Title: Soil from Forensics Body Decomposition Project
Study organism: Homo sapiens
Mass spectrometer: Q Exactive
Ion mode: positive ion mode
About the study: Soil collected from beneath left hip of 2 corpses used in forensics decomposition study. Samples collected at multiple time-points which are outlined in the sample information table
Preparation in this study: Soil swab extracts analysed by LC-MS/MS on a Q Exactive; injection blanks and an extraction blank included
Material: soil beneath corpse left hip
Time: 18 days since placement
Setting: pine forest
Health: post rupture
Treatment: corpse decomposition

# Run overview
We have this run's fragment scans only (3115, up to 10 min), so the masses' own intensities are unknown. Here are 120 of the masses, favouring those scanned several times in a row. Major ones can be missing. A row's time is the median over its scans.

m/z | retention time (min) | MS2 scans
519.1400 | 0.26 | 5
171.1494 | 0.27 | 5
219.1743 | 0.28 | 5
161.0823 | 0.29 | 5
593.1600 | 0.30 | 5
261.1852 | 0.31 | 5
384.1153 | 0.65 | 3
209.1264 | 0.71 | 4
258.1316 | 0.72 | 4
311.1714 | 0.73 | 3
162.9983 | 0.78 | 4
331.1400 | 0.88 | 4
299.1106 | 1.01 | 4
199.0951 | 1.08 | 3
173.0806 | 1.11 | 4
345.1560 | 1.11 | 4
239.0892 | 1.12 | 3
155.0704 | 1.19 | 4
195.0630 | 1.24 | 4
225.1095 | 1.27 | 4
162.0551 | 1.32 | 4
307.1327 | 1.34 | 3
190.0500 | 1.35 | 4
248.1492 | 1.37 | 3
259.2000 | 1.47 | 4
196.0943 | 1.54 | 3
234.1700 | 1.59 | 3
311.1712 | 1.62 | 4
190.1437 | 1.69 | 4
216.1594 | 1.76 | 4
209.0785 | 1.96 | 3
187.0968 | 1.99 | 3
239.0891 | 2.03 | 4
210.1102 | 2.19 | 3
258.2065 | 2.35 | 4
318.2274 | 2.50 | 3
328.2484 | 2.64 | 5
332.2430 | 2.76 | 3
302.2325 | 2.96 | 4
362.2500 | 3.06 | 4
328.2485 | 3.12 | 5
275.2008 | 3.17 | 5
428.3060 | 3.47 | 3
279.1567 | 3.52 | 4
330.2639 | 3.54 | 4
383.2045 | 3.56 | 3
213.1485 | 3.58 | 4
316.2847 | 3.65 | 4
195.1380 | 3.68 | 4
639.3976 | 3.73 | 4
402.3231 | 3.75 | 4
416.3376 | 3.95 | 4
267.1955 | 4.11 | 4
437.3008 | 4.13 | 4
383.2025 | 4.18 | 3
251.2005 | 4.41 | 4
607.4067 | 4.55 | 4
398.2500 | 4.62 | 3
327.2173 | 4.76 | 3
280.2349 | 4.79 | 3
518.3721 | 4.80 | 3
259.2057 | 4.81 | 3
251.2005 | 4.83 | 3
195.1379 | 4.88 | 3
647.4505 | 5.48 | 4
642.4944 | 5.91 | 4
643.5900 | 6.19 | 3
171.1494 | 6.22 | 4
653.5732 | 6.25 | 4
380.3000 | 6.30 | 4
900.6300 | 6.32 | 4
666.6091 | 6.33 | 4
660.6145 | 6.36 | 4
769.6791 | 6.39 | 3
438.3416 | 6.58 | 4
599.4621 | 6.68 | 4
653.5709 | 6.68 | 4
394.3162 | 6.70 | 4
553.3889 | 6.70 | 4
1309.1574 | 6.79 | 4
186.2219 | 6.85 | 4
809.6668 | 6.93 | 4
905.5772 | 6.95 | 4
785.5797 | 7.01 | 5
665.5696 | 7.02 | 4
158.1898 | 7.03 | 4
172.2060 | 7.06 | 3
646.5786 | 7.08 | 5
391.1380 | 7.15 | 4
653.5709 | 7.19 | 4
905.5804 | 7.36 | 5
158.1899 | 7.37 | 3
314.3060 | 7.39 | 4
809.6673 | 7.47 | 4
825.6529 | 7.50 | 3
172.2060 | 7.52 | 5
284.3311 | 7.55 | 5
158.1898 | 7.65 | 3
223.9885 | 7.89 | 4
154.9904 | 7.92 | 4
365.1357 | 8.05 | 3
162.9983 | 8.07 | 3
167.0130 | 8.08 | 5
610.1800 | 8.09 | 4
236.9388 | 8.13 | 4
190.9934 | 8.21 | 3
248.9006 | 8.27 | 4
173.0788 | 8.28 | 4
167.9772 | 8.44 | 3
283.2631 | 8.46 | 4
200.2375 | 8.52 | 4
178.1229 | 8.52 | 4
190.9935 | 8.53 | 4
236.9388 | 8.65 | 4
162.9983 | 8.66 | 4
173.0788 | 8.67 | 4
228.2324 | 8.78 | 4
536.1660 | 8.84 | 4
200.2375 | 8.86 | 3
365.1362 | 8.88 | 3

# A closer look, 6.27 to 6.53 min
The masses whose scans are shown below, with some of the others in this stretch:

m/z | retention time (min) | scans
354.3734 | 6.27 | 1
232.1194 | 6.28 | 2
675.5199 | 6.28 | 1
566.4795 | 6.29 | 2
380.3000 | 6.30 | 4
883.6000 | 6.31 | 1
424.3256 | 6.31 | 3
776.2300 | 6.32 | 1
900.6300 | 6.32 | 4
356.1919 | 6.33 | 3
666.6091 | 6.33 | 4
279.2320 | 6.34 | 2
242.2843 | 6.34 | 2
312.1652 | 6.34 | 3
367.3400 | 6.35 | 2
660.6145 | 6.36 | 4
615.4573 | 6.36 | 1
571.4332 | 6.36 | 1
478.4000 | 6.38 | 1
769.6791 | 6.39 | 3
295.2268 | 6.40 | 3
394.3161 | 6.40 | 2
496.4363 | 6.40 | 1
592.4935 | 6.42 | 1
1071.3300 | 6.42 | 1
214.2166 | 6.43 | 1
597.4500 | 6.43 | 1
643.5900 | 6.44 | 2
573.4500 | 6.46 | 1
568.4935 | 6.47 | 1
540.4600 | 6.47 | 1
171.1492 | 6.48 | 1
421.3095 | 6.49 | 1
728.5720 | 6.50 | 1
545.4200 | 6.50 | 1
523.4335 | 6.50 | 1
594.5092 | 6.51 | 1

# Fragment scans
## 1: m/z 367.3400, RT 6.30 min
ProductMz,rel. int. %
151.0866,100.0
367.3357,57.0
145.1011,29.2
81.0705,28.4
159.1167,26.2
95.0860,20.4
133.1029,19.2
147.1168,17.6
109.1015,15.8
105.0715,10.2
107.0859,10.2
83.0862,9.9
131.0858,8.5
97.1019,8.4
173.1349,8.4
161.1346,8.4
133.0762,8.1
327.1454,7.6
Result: By mass alone: 159.1167 C12H15+, 151.0866 C8H11N2O+, 147.1168 C11H15+, 145.1011 C11H13+, 133.0762 C8H9N2+, 131.0858 C10H11+, 109.1015 C8H13+, 107.0859 C8H11+, 97.1019 C7H13+, 95.0860 C7H11+, 83.0862 C6H11+, 81.0705 C6H9+. No formula scored well. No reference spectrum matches.

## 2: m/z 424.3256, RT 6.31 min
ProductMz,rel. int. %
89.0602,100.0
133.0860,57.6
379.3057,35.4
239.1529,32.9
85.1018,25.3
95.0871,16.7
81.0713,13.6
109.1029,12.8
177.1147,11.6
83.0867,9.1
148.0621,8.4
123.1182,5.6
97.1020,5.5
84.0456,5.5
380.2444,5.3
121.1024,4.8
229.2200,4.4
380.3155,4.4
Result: Losses from the precursor: CH3NO to 379.3057. By mass alone: 148.0621 C6H6N5+, 97.1020 C7H13+, 89.0602 C4H9O2+, 85.1018 C6H13+. Possible markers: 89.0602 (polyethylene glycol unit). Ranked ion formulas (unconfirmed): C21H46NO7+ 0.16. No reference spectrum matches.

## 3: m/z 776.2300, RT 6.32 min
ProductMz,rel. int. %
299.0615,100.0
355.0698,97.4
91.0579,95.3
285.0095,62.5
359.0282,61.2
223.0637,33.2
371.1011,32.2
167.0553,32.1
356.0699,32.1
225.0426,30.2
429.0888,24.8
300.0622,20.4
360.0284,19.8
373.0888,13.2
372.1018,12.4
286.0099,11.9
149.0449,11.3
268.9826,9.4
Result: Likely siloxane background ion. Confidence 0.95.

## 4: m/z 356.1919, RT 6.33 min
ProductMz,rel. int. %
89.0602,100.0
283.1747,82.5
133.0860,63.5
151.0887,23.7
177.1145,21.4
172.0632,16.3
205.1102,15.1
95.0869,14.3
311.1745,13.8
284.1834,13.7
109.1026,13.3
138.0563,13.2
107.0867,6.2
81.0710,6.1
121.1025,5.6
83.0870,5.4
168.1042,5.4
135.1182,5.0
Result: Ion formula probably C14H30NO9+. This spectrum alone may not be enough to confirm it. Confidence 0.69.
Peak formulas, by exact mass: 283.1747 = C12H27O7+ loss of C2H3NO2; 205.1102 = C12H15NO2+•; 177.1145 = C11H15NO+•; 107.0867 = C8H11+; 89.0602 = C4H9O2+; 81.0710 = C6H9+

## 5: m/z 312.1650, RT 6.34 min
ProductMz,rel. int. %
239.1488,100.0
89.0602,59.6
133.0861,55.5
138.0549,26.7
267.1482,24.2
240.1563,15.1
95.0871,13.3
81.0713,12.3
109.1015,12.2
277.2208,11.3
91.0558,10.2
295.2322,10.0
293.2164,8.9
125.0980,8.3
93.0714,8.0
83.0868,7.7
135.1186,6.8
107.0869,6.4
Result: Ion formula probably C12H26NO8+. This spectrum alone may not be enough to confirm it. Confidence 0.54.
Peak formulas, by exact mass: 239.1488 = C10H23O6+ loss of C2H3NO2; 109.1015 = C8H13+; 89.0602 = C4H9O2+

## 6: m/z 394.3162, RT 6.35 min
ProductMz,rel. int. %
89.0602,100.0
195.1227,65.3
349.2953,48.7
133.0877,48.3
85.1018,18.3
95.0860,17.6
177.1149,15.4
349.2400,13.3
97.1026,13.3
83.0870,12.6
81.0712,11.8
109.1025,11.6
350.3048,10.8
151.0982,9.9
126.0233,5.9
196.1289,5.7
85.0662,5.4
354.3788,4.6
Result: Likely formula C20H40O6 ([M+NH4]+, ion C20H44NO6+). This scan alone may not settle the call. Confidence 0.72.
Peak formulas, by exact mass: 349.2953 = C19H41O5+ loss of CH3NO; 195.1227 = C8H19O5+; 177.1149 = C11H15NO+•; 95.0860 = C7H11+; 89.0602 = C4H9O2+; 85.1018 = C6H13+

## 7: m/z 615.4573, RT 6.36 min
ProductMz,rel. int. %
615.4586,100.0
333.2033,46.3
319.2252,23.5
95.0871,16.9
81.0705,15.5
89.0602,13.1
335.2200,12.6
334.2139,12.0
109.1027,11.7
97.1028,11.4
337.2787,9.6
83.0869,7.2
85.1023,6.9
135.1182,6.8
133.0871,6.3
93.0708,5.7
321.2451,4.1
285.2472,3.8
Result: By mass alone: 89.0602 C4H9O2+, 81.0705 C6H9+. Possible markers: 89.0602 (polyethylene glycol unit). No formula scored well. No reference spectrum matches.

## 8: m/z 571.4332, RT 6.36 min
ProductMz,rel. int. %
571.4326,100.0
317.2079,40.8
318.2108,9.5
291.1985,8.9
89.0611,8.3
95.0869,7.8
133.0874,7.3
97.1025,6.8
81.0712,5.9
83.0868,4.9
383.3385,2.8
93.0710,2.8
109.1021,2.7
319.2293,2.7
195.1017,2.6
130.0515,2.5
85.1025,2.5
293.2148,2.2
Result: The ion is C34H60NaO5+.

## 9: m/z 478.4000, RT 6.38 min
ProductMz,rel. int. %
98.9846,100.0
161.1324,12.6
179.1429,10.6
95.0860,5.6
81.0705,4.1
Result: By mass alone: 161.1324 C12H17+, 95.0860 C7H11+. No formula scored well. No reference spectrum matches.

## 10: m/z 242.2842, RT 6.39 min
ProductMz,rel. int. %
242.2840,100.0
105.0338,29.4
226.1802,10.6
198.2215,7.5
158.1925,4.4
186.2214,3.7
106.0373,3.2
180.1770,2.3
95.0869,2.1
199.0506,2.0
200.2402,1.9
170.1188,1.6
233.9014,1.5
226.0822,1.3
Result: The ion is C16H36N+. This scan alone may not settle the call.

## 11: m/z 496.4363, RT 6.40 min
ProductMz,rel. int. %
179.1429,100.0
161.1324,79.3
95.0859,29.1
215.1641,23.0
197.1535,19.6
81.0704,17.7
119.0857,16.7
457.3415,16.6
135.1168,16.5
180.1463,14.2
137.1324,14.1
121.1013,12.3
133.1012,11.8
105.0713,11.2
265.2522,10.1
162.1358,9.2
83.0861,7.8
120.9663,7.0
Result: The ion is C30H58NO4+. Confidence 0.99.
Peak formulas, by exact mass: 265.2522 = C18H33O+; 215.1641 = C12H23O3+; 197.1535 = C12H21O2+; 179.1429 = C12H19O+; 161.1324 = C12H17+; 137.1324 = C10H17+; 119.0857 = C9H11+; 95.0859 = C7H11+; 83.0861 = C6H11+; 81.0704 = C6H9+

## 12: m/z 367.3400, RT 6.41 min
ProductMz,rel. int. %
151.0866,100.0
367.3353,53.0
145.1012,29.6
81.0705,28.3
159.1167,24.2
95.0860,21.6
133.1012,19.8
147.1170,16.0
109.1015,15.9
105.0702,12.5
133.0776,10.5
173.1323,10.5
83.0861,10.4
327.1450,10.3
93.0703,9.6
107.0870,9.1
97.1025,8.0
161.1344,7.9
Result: By mass alone: 159.1167 C12H15+, 151.0866 C8H11N2O+, 147.1170 C11H15+, 145.1012 C11H13+, 109.1015 C8H13+, 105.0702 C8H9+, 95.0860 C7H11+, 93.0703 C7H9+, 83.0861 C6H11+, 81.0705 C6H9+. No formula scored well. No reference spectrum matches.

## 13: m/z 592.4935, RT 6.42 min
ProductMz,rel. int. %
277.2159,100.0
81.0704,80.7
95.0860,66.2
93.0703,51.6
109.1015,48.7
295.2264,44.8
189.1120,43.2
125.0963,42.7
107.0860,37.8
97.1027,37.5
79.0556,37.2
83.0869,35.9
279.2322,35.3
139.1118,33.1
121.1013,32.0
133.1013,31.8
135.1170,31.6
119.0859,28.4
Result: Likely formula C36H62O5 ([M+NH4]+, ion C36H66NO5+). Confidence 0.82.
Peak formulas, by exact mass: 295.2264 = C18H31O3+; 279.2322 = C18H31O2+; 277.2159 = C18H29O2+; 189.1120 = C9H17O4+; 139.1118 = C9H15O+; 119.0859 = C9H11+; 109.1015 = C8H13+; 107.0860 = C8H11+; 95.0860 = C7H11+; 93.0703 = C7H9+; 81.0704 = C6H9+

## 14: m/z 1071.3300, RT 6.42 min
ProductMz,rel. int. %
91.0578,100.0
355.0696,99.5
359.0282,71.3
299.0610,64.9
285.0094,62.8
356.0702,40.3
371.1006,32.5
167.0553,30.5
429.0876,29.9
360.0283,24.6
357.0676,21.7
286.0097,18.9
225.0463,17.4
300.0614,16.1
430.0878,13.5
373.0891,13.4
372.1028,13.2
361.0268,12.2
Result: Likely siloxane background ion. Confidence 0.95.

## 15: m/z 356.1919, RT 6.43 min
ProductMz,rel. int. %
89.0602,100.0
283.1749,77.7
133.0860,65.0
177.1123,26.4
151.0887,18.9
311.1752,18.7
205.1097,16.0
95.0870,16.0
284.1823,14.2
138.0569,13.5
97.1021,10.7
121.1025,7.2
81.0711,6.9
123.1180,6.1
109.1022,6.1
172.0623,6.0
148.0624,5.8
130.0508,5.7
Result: Ion formula probably C14H30NO9+. This spectrum alone may not be enough to confirm it. Confidence 0.71.
Peak formulas, by exact mass: 283.1749 = C12H27O7+ loss of C2H3NO2; 205.1097 = C12H15NO2+•; 177.1123 = C8H17O4+; 123.1180 = C9H15+; 109.1022 = C8H13+; 97.1021 = C7H13+; 89.0602 = C4H9O2+
Ranked candidates for C14H26O9 [M+NH4]+: CCOC(=O)COCCOCCOCCOCCOCC(=O)O (24%); not listed (76%)

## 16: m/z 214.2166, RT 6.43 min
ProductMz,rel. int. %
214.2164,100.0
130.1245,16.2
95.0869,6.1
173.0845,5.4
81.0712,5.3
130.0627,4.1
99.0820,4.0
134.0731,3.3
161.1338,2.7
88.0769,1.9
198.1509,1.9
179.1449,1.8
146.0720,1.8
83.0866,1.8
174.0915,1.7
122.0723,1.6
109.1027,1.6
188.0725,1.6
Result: Ion formula probably C13H28NO+.

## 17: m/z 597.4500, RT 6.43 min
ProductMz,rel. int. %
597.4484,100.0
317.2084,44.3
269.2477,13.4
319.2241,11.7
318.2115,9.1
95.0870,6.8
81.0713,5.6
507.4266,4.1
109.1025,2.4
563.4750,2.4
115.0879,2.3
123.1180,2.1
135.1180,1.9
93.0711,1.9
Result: Elutes with scan 13, and together they fit one molecule, C36H62O5, as [M+NH4]+ there and [M+Na]+ here. So this ion is probably C36H62NaO5+.
Peak formulas, by exact mass: 597.4484 = C36H62NaO5+ (precursor); 319.2241 = C18H32NaO3+; 317.2084 = C18H30NaO3+; 269.2477 = C17H33O2+; 123.1180 = C9H15+

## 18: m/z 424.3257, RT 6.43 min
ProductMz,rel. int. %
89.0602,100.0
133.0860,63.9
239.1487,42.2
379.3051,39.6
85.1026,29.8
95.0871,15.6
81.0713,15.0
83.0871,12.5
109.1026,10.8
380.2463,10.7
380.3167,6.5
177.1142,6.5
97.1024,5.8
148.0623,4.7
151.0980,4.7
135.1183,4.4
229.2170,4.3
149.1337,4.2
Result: Losses from the precursor: CH3NO to 379.3051. By mass alone: 89.0602 C4H9O2+. Possible markers: 89.0602 (polyethylene glycol unit). Ranked ion formulas (unconfirmed): C21H46NO7+ 0.23. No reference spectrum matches.

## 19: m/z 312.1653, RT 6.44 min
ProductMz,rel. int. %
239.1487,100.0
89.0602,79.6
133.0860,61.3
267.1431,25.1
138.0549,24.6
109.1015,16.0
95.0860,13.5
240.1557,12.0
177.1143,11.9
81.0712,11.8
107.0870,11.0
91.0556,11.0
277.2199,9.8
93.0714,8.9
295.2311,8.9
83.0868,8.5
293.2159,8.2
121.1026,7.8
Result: Ranked ion formulas (unconfirmed): C12H26NO8+ 0.52. Top candidate: [M+NH4]+ of C12H22O8. Under C12H26NO8+: assigned product ions: 239.1487 C10H23O6+, 109.1015 C8H13+, 95.0860 C7H11+, 89.0602 C4H9O2+. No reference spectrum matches.

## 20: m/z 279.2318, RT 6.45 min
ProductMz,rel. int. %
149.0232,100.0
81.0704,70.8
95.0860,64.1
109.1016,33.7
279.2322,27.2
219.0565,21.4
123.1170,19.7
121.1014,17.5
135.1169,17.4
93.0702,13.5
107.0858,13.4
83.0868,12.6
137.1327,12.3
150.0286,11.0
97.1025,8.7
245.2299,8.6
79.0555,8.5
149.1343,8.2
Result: The ion is C18H31O2+. Confidence 1.00. Class: Fatty Acyls.
Peak formulas, by exact mass: 279.2322 = C18H31O2+ (precursor); 137.1327 = C10H17+; 123.1170 = C9H15+; 109.1016 = C8H13+; 107.0858 = C8H11+; 95.0860 = C7H11+; 93.0702 = C7H9+; 81.0704 = C6H9+

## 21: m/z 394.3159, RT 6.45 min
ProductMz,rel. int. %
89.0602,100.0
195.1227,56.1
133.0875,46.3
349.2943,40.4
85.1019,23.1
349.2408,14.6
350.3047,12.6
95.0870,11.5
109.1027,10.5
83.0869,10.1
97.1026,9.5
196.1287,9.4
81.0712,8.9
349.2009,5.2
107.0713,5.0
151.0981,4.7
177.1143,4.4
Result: Likely formula C20H40O6 ([M+NH4]+, ion C20H44NO6+). This scan alone may not settle the call. Confidence 0.71.
Peak formulas, by exact mass: 349.2943 = C19H41O5+ loss of CH3NO; 195.1227 = C8H19O5+; 107.0713 = C4H11O3+; 89.0602 = C4H9O2+; 85.1019 = C6H13+

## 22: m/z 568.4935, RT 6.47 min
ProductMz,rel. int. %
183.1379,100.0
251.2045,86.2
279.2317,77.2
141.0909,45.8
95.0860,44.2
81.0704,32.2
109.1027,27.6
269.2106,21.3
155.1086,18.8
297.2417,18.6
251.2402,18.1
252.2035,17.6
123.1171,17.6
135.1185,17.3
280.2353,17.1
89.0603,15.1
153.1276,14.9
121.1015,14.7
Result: Ion formula probably C34H66NO5+. Confidence 0.56.
Peak formulas, by exact mass: 297.2417 = C18H33O3+; 279.2317 = C18H31O2+; 269.2106 = C16H29O3+; 183.1379 = C11H19O2+; 153.1276 = C10H17O+; 141.0909 = C8H13O2+; 123.1171 = C9H15+; 95.0860 = C7H11+; 81.0704 = C6H9+

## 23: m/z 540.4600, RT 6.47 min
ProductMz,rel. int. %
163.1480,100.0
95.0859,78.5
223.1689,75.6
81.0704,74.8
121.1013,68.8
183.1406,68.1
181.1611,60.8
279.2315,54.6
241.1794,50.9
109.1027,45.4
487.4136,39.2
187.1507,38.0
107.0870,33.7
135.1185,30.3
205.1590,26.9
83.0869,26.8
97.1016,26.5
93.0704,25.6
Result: By mass alone: 163.1480 C12H19+, 97.1016 C7H13+, 95.0859 C7H11+, 93.0704 C7H9+, 81.0704 C6H9+. Ranked ion formulas (unconfirmed): C32H62NO5+ 0.16. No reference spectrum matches.

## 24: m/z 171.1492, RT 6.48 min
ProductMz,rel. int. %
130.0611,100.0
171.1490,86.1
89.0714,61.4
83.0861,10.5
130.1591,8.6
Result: Likely formula C9H18N2O ([M+H]+, ion C9H19N2O+).

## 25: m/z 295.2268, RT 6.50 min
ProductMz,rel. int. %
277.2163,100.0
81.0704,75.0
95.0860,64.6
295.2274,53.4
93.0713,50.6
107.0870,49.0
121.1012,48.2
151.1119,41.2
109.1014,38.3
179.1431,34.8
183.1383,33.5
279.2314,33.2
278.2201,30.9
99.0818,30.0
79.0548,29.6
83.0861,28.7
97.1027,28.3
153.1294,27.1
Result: The ion is C18H31O3+.

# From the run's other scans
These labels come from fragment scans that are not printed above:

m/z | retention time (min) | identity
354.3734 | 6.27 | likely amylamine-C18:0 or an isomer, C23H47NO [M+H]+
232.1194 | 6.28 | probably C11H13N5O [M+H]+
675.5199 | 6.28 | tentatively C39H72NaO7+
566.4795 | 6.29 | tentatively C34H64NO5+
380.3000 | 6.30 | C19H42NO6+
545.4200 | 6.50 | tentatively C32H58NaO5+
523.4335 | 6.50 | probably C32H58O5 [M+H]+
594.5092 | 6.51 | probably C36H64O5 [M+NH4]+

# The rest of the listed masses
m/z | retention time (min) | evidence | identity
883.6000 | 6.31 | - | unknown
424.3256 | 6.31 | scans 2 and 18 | unknown
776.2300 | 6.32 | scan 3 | probably a siloxane background ion
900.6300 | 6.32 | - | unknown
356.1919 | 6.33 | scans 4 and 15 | tentatively C14H30NO9+
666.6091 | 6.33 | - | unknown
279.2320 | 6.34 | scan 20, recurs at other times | C18H31O2+ (perhaps background, or a peak's tail)
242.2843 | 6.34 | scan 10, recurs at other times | probably C16H36N+ (perhaps background, or a peak's tail)
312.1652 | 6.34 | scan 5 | tentatively C12H26NO8+
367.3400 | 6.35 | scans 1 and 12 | unknown
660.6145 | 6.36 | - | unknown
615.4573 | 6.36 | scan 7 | unknown
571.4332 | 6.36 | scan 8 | probably C34H60NaO5+
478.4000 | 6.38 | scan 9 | unknown
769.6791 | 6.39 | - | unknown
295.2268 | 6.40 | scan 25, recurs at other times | probably C18H31O3+ (perhaps background, or a peak's tail)
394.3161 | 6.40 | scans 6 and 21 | probably C20H40O6 [M+NH4]+
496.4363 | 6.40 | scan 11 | C30H58NO4+
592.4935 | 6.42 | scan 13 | probably C36H62O5 [M+NH4]+
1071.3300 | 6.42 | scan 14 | probably a siloxane background ion
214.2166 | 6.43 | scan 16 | tentatively C13H28NO+
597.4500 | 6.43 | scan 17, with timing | probably [M+Na]+ of the molecule that gives 592.4935 (C36H62O5)
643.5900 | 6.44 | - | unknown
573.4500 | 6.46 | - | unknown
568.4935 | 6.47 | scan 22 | tentatively C34H66NO5+
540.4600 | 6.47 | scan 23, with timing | probably [M+NH4]+ of the molecule that gives 523.4335 (C32H58O5)
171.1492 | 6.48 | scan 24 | probably C9H18N2O [M+H]+
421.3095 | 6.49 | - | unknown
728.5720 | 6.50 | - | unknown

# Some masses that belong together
- At 6.42 min, 2 masses probably come from one molecule, C36H62O5: 592.4935 [M+NH4]+ and 597.4500 [M+Na]+.
- At 6.50 min, 2 masses probably come from one molecule, C32H58O5: 523.4335 [M+H]+ and 540.4600 [M+NH4]+.